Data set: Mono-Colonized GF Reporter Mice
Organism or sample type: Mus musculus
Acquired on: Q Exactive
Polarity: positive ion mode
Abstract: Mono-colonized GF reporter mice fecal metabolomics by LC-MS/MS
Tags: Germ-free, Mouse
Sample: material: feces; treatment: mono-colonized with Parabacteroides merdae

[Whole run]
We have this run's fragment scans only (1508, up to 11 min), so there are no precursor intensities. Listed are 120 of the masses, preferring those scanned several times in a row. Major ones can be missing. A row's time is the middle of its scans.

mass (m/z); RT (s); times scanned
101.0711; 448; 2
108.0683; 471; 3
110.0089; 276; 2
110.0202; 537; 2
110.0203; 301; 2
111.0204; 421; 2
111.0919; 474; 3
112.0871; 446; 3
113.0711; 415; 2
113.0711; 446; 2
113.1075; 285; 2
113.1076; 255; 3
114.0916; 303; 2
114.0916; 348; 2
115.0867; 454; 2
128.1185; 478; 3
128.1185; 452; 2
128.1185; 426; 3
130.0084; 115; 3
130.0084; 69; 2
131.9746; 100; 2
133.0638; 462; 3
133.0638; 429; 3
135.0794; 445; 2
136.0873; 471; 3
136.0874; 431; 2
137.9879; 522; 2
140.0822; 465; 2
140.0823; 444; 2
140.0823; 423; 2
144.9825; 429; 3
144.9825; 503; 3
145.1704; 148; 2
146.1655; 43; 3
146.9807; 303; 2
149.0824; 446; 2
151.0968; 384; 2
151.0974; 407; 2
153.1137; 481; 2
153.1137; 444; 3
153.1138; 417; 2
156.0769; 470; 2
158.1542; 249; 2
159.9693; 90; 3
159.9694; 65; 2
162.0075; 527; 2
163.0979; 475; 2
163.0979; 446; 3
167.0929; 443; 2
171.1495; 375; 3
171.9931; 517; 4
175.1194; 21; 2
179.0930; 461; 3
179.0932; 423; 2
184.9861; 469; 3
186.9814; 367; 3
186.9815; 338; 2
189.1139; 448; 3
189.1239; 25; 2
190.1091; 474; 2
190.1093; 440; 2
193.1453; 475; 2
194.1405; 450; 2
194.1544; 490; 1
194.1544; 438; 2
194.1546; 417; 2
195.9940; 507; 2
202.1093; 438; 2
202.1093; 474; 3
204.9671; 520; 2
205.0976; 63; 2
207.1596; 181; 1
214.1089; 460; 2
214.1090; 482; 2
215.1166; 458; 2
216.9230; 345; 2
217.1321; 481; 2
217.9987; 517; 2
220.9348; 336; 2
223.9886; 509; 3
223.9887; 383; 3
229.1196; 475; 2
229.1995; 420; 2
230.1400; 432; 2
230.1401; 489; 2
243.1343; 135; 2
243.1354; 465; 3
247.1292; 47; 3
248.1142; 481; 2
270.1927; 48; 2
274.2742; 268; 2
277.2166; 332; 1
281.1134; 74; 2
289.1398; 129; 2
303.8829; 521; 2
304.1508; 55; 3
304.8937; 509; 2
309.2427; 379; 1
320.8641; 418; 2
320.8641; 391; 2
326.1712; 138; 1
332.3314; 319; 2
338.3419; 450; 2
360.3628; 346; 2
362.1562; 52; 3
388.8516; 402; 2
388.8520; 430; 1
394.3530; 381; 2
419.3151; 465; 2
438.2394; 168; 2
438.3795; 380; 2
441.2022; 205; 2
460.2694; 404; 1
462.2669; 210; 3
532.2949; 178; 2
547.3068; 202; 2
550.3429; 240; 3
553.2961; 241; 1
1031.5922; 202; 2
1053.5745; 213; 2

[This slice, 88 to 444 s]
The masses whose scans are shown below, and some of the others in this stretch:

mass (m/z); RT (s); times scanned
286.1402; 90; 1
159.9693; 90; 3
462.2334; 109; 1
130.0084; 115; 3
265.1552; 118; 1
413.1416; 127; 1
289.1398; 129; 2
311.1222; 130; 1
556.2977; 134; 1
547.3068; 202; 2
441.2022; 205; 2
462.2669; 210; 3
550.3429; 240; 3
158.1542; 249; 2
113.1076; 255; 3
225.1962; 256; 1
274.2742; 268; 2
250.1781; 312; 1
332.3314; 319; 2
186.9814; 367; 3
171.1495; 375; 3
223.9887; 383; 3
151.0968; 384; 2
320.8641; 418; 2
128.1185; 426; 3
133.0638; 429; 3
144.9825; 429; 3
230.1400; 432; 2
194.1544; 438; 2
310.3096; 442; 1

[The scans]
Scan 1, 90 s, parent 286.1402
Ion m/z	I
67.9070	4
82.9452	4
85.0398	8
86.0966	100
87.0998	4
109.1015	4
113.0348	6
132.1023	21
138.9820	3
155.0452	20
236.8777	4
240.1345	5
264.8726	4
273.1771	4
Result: Fragments: 155.0452 C6H7N2O3+, 132.1023 C6H14NO2+, 86.0966 C5H12N+. Likely formula C12H19N3O5 ([M+H]+, ion C12H20N3O5+). Confidence 0.92. Likely class: Carboxylic acids and derivatives.
Candidates for C12H19N3O5 [M+H]+, with the chance of each:
- CC(C)CC(NC(=O)CCC1NC(=O)NC1=O)C(=O)O 0.26
- something else 0.74

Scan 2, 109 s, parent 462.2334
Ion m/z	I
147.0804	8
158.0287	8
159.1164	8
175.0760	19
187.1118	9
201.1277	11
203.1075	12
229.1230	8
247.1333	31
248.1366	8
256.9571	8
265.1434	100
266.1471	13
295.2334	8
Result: Assigned ions: 265.1434 C15H21O4+, 247.1333 C15H19O3+, 203.1075 C13H15O2+, 175.0760 C11H11O2+. Likely formula C21H32O10 ([M+NH4]+, ion C21H36NO10+). Confidence 0.92. Likely class: Prenol lipids.
Candidates for C21H32O10 [M+NH4]+, with the chance of each:
- dihydrophaseic acid 4-O-glucoside, CC(C=CC1(O)C2(C)COC1(C)CC(OC1OC(CO)C(O)C(O)C1O)C2)=CC(=O)O 0.42
- CC1C2(OC3OC(CO)C(O)C(O)C3O)CC34CC(=O)OC3(CC(O)C4C)C1(C)CO2 0.11
- something else 0.47

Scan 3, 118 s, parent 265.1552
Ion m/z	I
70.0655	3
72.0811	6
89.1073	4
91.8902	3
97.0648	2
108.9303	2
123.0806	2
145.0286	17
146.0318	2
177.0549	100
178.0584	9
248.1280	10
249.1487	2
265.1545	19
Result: Fragment formulas: 248.1280 C14H18NO3+, 177.0549 C10H9O3+, 145.0286 C9H5O2+. Tentative: Feruloylputrescine (C14H20N2O3, [M+H]+), COc1cc(C=CC(=O)NCCCCN)ccc1O, or a close isomer. Class: Phenylpropanoids and polyketides / Cinnamic acids and derivatives.

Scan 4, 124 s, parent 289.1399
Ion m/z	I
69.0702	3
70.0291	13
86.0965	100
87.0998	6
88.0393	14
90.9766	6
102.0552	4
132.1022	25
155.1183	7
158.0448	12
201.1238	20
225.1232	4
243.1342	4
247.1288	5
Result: Assigned product ions: 132.1022 C6H14NO2+, 86.0965 C5H12N+. Likely formula C12H20N2O6 ([M+H]+, ion C12H21N2O6+). Confidence 0.99. Likely class: Carboxylic acids and derivatives.

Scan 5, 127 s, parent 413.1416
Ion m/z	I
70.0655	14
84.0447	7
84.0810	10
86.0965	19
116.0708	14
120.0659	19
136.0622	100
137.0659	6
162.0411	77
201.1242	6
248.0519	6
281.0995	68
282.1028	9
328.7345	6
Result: Characteristic ions: 136.0622 protonated adenine. Level 3: C15H20N6O8 | [M+H]+ | N6-Threonylcarbamoyladenosine or isomer | CC(O)C(NC(=O)Nc1ncnc2c1ncn2C1OC(CO)C(O)C1O)C(=O)O. (Nucleosides, nucleotides, and analogues / Purine nucleosides)

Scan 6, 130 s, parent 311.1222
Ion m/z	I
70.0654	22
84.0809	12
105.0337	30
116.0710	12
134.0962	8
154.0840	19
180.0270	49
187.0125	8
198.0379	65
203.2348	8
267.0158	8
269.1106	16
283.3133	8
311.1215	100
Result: Appears at about the same time as scan 4, and the two masses fit one molecule, C12H20N2O6, as [M+H]+ there and [M+Na]+ here. So this ion is probably C12H20N2NaO6+.

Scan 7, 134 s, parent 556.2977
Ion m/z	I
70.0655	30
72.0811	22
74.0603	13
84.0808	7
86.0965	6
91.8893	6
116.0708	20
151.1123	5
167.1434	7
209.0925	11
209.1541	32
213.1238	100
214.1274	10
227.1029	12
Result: Likely formula C25H41N5O9 ([M+H]+, ion C25H42N5O9+). Confidence 0.94. Likely class: Polypeptides.
Candidates for C25H41N5O9 [M+H]+, with the chance of each:
- CC(=O)NC(C(=O)NC(C(=O)NC(C(=O)N1CCCC1C(=O)N1CCCC1C(=O)O)C(C)C)C(C)O)C(C)O (in silico) 0.20
- something else 0.80

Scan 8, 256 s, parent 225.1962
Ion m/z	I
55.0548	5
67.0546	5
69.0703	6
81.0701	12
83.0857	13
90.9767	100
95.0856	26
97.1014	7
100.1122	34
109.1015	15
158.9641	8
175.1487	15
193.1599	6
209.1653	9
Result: Ion formula probably C13H25N2O+. This spectrum alone may not be enough to confirm it.

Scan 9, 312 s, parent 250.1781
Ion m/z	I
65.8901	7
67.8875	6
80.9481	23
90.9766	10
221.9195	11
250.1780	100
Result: The ion is C13H25NNaO2+. Another ion of the same compound would help confirm this.

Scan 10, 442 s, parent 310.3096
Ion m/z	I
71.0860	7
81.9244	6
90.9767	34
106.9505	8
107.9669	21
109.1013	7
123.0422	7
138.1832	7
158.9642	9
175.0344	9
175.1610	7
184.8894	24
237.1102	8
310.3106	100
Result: By mass alone: 109.1013 C8H13+, 71.0860 C5H11+. No confident formula. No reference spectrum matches.

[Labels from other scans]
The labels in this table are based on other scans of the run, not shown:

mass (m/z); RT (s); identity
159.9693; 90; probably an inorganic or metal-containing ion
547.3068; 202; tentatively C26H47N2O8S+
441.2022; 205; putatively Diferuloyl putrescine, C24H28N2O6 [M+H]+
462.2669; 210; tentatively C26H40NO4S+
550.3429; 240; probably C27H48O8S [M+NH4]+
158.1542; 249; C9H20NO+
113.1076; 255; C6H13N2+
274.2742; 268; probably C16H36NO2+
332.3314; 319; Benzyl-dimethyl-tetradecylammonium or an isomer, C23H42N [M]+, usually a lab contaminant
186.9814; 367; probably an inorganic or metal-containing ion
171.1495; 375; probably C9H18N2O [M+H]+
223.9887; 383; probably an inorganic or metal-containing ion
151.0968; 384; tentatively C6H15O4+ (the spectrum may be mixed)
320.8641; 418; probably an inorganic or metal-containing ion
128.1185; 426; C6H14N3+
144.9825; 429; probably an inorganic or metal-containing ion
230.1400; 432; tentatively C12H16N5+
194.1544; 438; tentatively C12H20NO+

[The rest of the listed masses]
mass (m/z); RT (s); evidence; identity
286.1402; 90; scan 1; probably C12H19N3O5 [M+H]+
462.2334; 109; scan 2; probably C21H32O10 [M+NH4]+
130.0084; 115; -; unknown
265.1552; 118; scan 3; tentatively Feruloylputrescine or an isomer, C14H20N2O3 [M+H]+
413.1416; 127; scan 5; tentatively N6-Threonylcarbamoyladenosine or an isomer, C15H20N6O8 [M+H]+
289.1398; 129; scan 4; probably C12H20N2O6 [M+H]+
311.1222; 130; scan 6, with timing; probably [M+Na]+ of the molecule that gives 289.1398 (C12H20N2O6)
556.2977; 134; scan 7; probably C25H41N5O9 [M+H]+
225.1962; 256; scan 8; tentatively C13H25N2O+
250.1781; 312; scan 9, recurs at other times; probably C13H25NNaO2+ (perhaps background, or a peak's tail)
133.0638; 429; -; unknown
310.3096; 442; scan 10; unknown

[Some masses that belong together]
- At 129 s, 2 masses probably come from one molecule, C12H20N2O6: 289.1398 [M+H]+ and 311.1222 [M+Na]+.